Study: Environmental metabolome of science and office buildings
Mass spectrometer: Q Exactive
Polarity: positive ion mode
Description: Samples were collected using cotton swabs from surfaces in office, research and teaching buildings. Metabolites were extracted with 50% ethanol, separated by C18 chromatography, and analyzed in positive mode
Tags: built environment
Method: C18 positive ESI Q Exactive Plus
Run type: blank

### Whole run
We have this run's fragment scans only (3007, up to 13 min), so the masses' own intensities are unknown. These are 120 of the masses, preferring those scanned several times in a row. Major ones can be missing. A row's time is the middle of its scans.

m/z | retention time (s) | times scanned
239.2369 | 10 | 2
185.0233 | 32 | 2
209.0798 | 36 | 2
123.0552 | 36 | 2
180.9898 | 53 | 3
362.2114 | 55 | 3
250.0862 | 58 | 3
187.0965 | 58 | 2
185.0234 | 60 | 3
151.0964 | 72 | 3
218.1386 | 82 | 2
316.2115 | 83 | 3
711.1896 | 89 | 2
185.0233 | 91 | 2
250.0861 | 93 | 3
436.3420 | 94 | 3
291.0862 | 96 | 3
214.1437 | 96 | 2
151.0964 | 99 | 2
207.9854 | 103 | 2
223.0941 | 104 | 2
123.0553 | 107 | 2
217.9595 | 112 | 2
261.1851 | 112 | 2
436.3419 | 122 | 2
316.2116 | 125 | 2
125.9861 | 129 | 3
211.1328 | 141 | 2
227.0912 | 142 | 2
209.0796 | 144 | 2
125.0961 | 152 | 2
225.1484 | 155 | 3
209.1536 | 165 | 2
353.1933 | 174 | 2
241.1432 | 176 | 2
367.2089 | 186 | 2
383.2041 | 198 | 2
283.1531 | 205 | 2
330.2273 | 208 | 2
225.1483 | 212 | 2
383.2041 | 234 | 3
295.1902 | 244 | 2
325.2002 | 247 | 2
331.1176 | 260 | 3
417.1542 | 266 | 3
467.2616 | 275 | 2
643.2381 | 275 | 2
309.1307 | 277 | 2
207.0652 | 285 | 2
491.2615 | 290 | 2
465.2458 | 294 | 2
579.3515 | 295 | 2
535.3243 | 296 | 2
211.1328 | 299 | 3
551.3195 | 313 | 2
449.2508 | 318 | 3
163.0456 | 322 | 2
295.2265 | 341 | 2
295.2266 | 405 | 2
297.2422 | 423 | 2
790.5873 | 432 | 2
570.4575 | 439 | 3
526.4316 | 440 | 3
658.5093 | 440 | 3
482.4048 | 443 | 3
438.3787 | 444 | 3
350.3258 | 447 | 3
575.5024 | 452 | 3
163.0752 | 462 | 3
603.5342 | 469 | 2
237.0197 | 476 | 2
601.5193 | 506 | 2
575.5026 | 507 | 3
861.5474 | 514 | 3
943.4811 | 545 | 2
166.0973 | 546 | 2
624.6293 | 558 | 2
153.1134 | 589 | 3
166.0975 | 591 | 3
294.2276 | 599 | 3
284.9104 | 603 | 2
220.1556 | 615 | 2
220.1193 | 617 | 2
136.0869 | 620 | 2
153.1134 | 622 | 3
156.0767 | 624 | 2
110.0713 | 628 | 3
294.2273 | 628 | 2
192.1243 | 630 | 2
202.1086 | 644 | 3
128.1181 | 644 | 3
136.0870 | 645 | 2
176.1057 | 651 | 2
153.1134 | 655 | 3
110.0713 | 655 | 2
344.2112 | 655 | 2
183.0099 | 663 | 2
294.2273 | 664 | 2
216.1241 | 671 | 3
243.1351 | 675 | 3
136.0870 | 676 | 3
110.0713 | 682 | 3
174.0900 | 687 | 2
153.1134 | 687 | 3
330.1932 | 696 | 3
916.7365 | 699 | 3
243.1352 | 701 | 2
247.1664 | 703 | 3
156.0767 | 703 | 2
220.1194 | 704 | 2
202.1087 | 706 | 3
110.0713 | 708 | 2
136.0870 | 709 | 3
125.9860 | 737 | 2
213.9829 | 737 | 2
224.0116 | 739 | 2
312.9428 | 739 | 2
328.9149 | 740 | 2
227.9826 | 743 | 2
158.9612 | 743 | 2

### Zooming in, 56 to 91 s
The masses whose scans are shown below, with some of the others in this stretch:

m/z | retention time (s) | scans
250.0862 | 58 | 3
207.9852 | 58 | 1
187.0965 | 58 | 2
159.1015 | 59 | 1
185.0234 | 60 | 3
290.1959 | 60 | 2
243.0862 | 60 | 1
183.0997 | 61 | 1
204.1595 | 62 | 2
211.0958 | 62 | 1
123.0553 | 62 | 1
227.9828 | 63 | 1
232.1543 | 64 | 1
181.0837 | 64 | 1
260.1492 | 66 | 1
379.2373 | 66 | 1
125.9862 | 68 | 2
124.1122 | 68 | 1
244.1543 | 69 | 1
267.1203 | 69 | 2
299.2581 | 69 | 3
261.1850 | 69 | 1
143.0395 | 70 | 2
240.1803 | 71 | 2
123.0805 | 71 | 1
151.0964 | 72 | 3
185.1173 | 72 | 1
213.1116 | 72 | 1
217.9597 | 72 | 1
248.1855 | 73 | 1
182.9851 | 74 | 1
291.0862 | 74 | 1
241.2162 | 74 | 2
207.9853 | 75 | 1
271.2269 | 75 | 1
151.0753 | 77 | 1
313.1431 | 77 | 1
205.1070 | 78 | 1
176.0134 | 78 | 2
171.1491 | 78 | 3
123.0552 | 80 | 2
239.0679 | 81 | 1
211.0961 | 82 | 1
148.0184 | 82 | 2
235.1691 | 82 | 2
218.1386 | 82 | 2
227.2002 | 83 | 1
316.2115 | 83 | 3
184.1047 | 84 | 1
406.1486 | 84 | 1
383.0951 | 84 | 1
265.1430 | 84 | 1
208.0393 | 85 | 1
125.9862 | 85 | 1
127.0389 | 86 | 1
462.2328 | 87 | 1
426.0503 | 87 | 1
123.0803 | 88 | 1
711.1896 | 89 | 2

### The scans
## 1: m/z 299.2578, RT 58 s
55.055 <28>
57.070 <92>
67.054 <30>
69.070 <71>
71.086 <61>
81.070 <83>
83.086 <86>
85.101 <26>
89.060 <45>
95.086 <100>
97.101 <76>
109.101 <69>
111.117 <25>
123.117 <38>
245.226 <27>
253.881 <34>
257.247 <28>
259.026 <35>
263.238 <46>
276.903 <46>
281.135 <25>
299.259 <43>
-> C18H35O3+; most likely C18H34O3 as [M+H]+. No structure assigned. Class: Fatty Acyls.
Peak formulas, by exact mass:
299.259 = precursor
257.247 = C16H33O2+ (C2H2O lost)
245.226 = C18H29+ (3 H2O lost)
123.117 = C9H15+ (C9H20O3 lost)
111.117 = C8H15+ (C10H20O3 lost)
109.101 = C8H13+ (C10H22O3 lost)
97.101 = C7H13+
95.086 = C7H11+
85.101 = C6H13+
83.086 = C6H11+
81.070 = C6H9+
71.086 = C5H11+
69.070 = C5H9+
67.054 = C5H7+
57.070 = C4H9+
55.055 = C4H7+

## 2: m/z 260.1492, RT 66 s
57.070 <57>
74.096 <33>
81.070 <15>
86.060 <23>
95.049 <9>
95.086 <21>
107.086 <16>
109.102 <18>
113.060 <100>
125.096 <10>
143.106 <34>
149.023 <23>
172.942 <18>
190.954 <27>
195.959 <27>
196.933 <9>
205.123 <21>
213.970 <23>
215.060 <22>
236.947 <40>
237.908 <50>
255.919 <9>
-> The ion is C12H22NO5+.
Peak formulas, by exact mass:
143.106 = C8H15O2+ (C4H7NO3 lost)
125.096 = C8H13O+ (C4H9NO4 lost)
113.060 = C6H9O2+ (C6H13NO3 lost)
109.102 = C8H13+ (C4H9NO5 lost)
107.086 = C8H11+ (C4H11NO5 lost)
95.086 = C7H11+ (C5H11NO5 lost)
95.049 = C6H7O+ (C6H15NO4 lost)
86.060 = C4H8NO+ (C8H14O4 lost)
81.070 = C6H9+ (C6H13NO5 lost)
74.096 = C4H12N+ (C8H10O5 lost)
57.070 = C4H9+

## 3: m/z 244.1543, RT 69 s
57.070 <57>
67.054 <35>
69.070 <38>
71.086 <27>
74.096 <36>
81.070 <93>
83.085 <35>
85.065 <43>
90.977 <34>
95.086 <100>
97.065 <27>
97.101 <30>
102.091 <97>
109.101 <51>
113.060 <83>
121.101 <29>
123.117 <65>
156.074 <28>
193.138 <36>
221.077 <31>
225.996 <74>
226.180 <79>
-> The ion is C12H22NO4+.
Peak formulas, by exact mass:
123.117 = C9H15+ (C3H7NO4 lost)
113.060 = C6H9O2+ (C6H13NO2 lost)
109.101 = C8H13+ (C4H9NO4 lost)
97.101 = C7H13+ (C5H9NO4 lost)
97.065 = C6H9O+ (C6H13NO3 lost)
95.086 = C7H11+ (C5H11NO4 lost)
85.065 = C5H9O+ (C7H13NO3 lost)
83.085 = C6H11+ (C6H11NO4 lost)
81.070 = C6H9+ (C6H13NO4 lost)
71.086 = C5H11+ (C7H11NO4 lost)
69.070 = C5H9+ (C7H13NO4 lost)
67.054 = C5H7+ (C7H15NO4 lost)
57.070 = C4H9+ (C8H13NO4 lost)

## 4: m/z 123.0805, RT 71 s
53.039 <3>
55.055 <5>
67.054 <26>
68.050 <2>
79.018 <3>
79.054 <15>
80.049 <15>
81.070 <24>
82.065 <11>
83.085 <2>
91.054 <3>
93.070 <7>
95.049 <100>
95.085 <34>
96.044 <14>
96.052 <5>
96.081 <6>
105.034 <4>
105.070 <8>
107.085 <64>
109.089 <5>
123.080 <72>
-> The ion is C8H11O+.
Peak formulas, by exact mass:
123.080 = precursor
105.070 = C8H9+ (H2O lost)
95.085 = C7H11+ (CO lost)
95.049 = C6H7O+ (C2H4 lost)
93.070 = C7H9+ (CH2O lost)
81.070 = C6H9+ (C2H2O lost)
79.054 = C6H7+ (C2H4O lost)
67.054 = C5H7+ (C3H4O lost)
55.055 = C4H7+ (C4H4O lost)

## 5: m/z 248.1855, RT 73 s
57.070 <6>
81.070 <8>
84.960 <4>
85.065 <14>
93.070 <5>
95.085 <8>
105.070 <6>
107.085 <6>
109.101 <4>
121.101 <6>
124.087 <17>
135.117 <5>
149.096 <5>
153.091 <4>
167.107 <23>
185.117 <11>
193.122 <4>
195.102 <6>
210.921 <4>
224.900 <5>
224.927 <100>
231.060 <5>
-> Ion formula probably C12H26NO4+. Much of the strong signal is not assigned to this ion.

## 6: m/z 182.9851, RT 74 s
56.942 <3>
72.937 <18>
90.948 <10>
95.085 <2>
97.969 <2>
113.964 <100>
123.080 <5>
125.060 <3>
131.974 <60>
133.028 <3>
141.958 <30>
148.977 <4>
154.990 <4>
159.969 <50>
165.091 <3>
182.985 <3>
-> Reads as inorganic or metal-containing ion.

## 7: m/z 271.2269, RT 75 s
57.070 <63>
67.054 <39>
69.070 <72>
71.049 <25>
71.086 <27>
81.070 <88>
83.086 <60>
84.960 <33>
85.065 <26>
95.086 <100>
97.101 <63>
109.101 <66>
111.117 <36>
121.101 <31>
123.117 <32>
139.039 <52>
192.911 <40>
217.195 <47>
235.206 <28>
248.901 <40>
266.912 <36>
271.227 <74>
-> The ion is C16H31O3+.
Peak formulas, by exact mass:
271.227 = precursor
235.206 = C16H27O+ (2 H2O lost)
217.195 = C16H25+ (3 H2O lost)
123.117 = C9H15+ (C7H16O3 lost)
111.117 = C8H15+ (C8H16O3 lost)
109.101 = C8H13+ (C8H18O3 lost)
97.101 = C7H13+ (C9H18O3 lost)
95.086 = C7H11+ (C9H20O3 lost)
85.065 = C5H9O+ (C11H22O2 lost)
83.086 = C6H11+ (C10H20O3 lost)
81.070 = C6H9+ (C10H22O3 lost)
71.086 = C5H11+
71.049 = C4H7O+
69.070 = C5H9+
67.054 = C5H7+
57.070 = C4H9+

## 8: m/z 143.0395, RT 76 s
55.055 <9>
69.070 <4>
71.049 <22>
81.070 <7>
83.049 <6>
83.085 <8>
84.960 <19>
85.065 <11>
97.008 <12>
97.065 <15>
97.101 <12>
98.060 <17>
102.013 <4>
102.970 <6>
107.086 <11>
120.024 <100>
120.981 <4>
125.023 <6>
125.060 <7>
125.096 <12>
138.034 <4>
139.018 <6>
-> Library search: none. No formula scored well. Small ions: 98.060 C5H8NO+, 97.065 C6H9O+, 83.049 C5H7O+, 81.070 C6H9+, 71.049 C4H7O+.

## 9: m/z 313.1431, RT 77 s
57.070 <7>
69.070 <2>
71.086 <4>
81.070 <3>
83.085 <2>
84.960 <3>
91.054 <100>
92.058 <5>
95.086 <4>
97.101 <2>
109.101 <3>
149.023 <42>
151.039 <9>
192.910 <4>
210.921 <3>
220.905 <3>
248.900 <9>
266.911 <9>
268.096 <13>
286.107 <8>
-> [M+H]+ of C19H20O4: Benzyl butyl phthalate, CCCCOC(=O)c1ccccc1C(=O)OCc1ccccc1, or an isomer much like it. Class: Benzene and substituted derivatives.
Peak formulas, by exact mass:
151.039 = C8H7O3+ (C11H14O lost)
149.023 = C8H5O3+ (C11H16O lost)
91.054 = C7H7+
57.070 = C4H9+
Possible structures for C19H20O4 [M+H]+ (probability):
Benzyl butyl phthalate, CCCCOC(=O)c1ccccc1C(=O)OCc1ccccc1, p=0.49
not listed, p=0.51

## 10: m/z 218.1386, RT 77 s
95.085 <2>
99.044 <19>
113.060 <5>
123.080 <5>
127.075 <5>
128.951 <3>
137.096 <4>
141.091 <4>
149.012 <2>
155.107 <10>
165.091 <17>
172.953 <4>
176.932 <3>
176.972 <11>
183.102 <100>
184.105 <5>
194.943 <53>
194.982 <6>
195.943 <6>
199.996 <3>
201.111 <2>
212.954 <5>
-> C10H20NO4+; most likely C10H16O4 as [M+NH4]+. No structure assigned.
Peak formulas, by exact mass:
183.102 = C10H15O3+ (H2O + NH3 lost)
165.091 = C10H13O2+ (2 H2O + NH3 lost)
155.107 = C9H15O2+ (CH5NO2 lost)
137.096 = C9H13O+
127.075 = C7H11O2+ (C3H9NO2 lost)
123.080 = C8H11O+
113.060 = C6H9O2+ (C4H11NO2 lost)
99.044 = C5H7O2+ (C5H13NO2 lost)

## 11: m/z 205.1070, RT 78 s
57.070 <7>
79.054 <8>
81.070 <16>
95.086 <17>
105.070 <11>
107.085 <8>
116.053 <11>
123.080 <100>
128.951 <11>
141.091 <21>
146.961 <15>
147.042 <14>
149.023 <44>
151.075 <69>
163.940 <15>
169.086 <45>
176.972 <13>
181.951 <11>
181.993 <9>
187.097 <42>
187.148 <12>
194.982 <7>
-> C9H17O5+; most likely C9H16O5 as [M+H]+. No structure assigned.
Peak formulas, by exact mass:
187.097 = C9H15O4+ (H2O lost)
169.086 = C9H13O3+ (2 H2O lost)
151.075 = C9H11O2+ (3 H2O lost)
141.091 = C8H13O2+ (CH2O2 + H2O lost)
123.080 = C8H11O+
107.085 = C8H11+
105.070 = C8H9+
95.086 = C7H11+ (C2H6O5 lost)
81.070 = C6H9+ (C3H8O5 lost)
79.054 = C6H7+
57.070 = C4H9+ (C5H8O5 lost)

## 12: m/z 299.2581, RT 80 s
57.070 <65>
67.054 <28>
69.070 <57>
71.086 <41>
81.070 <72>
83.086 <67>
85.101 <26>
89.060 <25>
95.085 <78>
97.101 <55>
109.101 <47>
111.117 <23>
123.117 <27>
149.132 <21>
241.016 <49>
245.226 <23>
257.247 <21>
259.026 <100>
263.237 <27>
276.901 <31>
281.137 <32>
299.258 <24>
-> The ion is C18H35O3+.
Peak formulas, by exact mass:
299.258 = precursor
263.237 = C18H31O+ (2 H2O lost)
257.247 = C16H33O2+ (C2H2O lost)
245.226 = C18H29+ (3 H2O lost)
149.132 = C11H17+
123.117 = C9H15+ (C9H20O3 lost)
111.117 = C8H15+ (C10H20O3 lost)
109.101 = C8H13+ (C10H22O3 lost)
97.101 = C7H13+
95.085 = C7H11+
85.101 = C6H13+
83.086 = C6H11+
81.070 = C6H9+
71.086 = C5H11+
69.070 = C5H9+
67.054 = C5H7+
57.070 = C4H9+

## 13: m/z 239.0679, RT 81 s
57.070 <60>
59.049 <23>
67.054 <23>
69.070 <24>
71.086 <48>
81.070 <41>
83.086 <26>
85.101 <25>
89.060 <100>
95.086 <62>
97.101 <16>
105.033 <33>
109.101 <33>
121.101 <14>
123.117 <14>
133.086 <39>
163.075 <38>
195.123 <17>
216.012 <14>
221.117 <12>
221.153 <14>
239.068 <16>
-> Appears at about the same time as scan 10, and the two masses fit one molecule, C10H16O4, as [M+NH4]+ there and [M+K]+ here. The ion is then C10H16KO4+.
Peak formulas, by exact mass:
239.068 = precursor
163.075 = C10H11O2+
133.086 = C6H13O3+ (C4H3KO lost)
109.101 = C8H13+ (C2H3KO4 lost)
105.033 = C7H5O+
97.101 = C7H13+ (C3H3KO4 lost)
95.086 = C7H11+ (C3H5KO4 lost)
89.060 = C4H9O2+ (C6H7KO2 lost)
85.101 = C6H13+ (C4H3KO4 lost)
83.086 = C6H11+ (C4H5KO4 lost)
81.070 = C6H9+ (C4H7KO4 lost)
71.086 = C5H11+ (C5H5KO4 lost)
69.070 = C5H9+ (C5H7KO4 lost)
67.054 = C5H7+ (C5H9KO4 lost)
59.049 = C3H7O+ (C7H9KO3 lost)
57.070 = C4H9+ (C6H7KO4 lost)

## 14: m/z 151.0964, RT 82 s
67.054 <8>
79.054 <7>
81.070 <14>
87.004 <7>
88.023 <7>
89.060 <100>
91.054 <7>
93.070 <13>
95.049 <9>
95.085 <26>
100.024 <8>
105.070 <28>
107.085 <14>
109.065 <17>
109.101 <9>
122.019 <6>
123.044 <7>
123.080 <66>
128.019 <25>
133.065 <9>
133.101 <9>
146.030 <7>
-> [M+H]+ of C6H14O4, probably Triethylene glycol, OCCOCCOCCO.

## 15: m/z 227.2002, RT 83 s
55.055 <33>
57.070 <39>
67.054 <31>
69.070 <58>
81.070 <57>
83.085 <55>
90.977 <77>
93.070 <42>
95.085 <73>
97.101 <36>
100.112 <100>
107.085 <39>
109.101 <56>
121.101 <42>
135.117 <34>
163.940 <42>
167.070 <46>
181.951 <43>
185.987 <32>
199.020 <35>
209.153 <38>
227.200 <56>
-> The ion is C14H27O2+.
Peak formulas, by exact mass:
227.200 = precursor
109.101 = C8H13+ (C6H14O2 lost)
107.085 = C8H11+
97.101 = C7H13+ (C7H14O2 lost)
95.085 = C7H11+ (C7H16O2 lost)
93.070 = C7H9+
83.085 = C6H11+ (C8H16O2 lost)
81.070 = C6H9+ (C8H18O2 lost)
69.070 = C5H9+ (C9H18O2 lost)
67.054 = C5H7+ (C9H20O2 lost)
57.070 = C4H9+ (C10H18O2 lost)
55.055 = C4H7+ (C10H20O2 lost)

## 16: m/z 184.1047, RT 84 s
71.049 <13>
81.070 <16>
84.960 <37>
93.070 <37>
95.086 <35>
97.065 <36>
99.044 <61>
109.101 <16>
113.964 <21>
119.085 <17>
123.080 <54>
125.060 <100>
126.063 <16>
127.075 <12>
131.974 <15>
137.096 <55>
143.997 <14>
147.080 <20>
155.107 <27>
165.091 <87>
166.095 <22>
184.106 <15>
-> C10H15O3+; most likely C10H14O3 as [M+H]+. No structure assigned. The selected precursor is its M+1 isotope peak.

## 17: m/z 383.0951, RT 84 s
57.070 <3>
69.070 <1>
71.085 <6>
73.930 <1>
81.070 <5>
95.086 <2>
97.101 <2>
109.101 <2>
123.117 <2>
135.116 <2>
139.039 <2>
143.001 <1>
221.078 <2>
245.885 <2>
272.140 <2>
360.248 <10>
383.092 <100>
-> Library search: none. No formula scored well. Small ions: 139.039 C7H7O3+, 123.117 C9H15+, 109.101 C8H13+, 97.101 C7H13+, 95.086 C7H11+, 81.070 C6H9+, 71.085 C5H11+, 69.070 C5H9+, 57.070 C4H9+.

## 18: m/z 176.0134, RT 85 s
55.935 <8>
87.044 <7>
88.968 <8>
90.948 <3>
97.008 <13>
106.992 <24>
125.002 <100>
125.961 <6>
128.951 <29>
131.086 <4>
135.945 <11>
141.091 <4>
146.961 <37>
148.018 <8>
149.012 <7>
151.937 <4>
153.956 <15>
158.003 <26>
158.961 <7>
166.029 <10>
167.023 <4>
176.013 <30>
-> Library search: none. No formula scored well. Neutral losses: H2O to 158.003.

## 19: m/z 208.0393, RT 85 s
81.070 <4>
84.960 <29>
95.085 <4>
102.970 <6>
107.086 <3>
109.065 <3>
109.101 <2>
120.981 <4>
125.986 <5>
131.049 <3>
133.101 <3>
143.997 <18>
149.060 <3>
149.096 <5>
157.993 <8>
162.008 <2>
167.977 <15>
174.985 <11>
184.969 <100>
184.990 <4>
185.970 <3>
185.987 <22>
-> Likely calcium adduct ion: CaC7H10N3O2+.

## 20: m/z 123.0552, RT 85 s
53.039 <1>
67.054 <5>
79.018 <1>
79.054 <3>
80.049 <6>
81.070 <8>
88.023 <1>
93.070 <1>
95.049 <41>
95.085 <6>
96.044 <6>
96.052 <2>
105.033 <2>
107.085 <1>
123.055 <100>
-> The ion is C6H7N2O+.

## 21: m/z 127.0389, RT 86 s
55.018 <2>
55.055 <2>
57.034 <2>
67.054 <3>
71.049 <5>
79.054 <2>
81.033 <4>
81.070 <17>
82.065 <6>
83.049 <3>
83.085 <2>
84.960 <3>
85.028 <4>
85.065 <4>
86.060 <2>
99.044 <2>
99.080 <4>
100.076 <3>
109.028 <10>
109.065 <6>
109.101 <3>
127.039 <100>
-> The ion is C6H7O3+.

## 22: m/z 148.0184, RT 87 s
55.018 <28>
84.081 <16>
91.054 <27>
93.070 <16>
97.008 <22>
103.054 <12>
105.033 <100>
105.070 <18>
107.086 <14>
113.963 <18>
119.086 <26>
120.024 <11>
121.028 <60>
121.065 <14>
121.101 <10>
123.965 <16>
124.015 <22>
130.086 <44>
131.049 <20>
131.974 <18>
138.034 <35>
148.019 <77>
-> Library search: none. No formula scored well. Neutral losses: CO to 120.024. Small ions: 55.018 C3H3O+.

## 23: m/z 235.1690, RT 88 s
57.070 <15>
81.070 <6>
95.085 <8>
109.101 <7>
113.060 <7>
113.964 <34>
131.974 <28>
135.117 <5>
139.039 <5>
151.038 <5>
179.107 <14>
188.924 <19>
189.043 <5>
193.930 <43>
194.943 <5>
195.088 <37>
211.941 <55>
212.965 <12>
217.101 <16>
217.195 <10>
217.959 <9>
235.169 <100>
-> C15H23O2+; most likely C15H22O2 as [M+H]+. No structure assigned. Much of the strong signal is not assigned to this ion.

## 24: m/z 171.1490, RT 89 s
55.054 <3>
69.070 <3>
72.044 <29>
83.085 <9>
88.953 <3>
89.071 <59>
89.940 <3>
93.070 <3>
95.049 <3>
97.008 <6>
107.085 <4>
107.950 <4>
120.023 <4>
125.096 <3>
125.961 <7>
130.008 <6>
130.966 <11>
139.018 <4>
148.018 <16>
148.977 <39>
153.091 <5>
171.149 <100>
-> Tentatively 3-Cyclohexyl-1,1-dimethylurea, CN(C)C(=O)NC1CCCCC1 or a related isomer (C9H18N2O, [M+H]+).
Peak formulas, by exact mass:
171.149 = precursor
125.096 = C8H13O+ (CH6N2 lost)
107.085 = C8H11+
93.070 = C7H9+
89.071 = C3H9N2O+ (C6H10 lost)
83.085 = C6H11+ (C3H8N2O lost)
72.044 = C3H6NO+ (C6H13N lost)
69.070 = C5H9+ (C4H10N2O lost)
55.054 = C4H7+ (C5H12N2O lost)
Possible structures for C9H18N2O [M+H]+ (probability):
3-Cyclohexyl-1,1-dimethylurea, CN(C)C(=O)NC1CCCCC1, p=0.48
not listed, p=0.52

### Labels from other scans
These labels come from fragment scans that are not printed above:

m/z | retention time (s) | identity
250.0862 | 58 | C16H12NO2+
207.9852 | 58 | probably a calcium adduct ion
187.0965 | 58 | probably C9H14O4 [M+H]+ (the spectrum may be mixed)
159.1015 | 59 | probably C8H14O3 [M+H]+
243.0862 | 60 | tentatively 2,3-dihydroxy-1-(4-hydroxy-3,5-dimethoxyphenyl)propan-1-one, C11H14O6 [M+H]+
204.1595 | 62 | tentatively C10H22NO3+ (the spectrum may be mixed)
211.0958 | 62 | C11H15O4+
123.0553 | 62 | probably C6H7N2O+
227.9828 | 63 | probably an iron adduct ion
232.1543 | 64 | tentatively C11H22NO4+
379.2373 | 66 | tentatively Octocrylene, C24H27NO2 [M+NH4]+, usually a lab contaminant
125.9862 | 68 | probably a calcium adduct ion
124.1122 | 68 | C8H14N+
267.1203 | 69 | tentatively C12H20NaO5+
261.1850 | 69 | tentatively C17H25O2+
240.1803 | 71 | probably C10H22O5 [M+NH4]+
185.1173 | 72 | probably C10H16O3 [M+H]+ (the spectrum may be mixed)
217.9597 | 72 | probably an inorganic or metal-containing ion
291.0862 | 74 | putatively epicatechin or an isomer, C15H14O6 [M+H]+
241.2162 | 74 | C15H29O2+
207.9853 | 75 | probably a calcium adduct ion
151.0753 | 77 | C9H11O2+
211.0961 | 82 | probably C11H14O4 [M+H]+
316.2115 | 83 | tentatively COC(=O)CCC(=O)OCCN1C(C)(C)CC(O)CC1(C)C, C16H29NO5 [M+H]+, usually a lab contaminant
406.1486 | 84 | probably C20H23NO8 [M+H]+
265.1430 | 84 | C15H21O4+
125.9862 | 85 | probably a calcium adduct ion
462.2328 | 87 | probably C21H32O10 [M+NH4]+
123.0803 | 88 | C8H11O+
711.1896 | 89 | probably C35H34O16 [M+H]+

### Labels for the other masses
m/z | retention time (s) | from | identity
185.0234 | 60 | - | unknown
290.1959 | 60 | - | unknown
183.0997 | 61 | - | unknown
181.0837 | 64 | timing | probably [M+Na]+ of the molecule that gives 159.1015 (C8H14O3)
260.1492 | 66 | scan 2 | C12H22NO5+
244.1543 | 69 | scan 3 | C12H22NO4+
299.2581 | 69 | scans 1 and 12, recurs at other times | probably C18H34O3 [M+H]+ (perhaps background, or a peak's tail)
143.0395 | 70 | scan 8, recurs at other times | unknown (perhaps background, or a peak's tail)
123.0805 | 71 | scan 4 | C8H11O+
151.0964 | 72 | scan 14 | likely Triethylene glycol, C6H14O4 [M+H]+, usually a lab contaminant
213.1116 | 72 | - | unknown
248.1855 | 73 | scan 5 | tentatively C12H26NO4+ (the spectrum may be mixed)
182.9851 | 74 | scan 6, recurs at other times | probably an inorganic or metal-containing ion (perhaps background, or a peak's tail)
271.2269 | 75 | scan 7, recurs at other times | C16H31O3+ (perhaps background, or a peak's tail)
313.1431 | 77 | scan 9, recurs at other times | Benzyl butyl phthalate or an isomer, C19H20O4 [M+H]+, usually a lab contaminant (perhaps background, or a peak's tail)
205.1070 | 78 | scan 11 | probably C9H16O5 [M+H]+
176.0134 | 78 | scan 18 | unknown
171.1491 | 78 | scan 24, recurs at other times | tentatively 3-Cyclohexyl-1,1-dimethylurea or an isomer, C9H18N2O [M+H]+ (perhaps background, or a peak's tail)
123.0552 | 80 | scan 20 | probably C6H7N2O+
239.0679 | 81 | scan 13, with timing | probably [M+K]+ of the molecule that gives 218.1386 (C10H16O4)
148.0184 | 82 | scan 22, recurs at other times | unknown (perhaps background, or a peak's tail)
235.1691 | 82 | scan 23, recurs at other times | probably C15H22O2 [M+H]+ (the spectrum may be mixed) (perhaps background, or a peak's tail)
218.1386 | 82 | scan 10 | probably C10H16O4 [M+NH4]+
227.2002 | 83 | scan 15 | C14H27O2+
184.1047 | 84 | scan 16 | perhaps an isotope peak of C10H15O3+
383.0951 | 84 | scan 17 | unknown
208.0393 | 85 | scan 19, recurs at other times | probably a calcium adduct ion (perhaps background, or a peak's tail)
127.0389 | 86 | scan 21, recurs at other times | probably C6H7O3+ (perhaps background, or a peak's tail)
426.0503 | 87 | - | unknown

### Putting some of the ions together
- At 59 s, 2 masses probably come from one molecule, C8H14O3: 159.1015 [M+H]+ and 181.0837 [M+Na]+.
- At 82 s, 2 masses probably come from one molecule, C10H16O4: 218.1386 [M+NH4]+ and 239.0679 [M+K]+.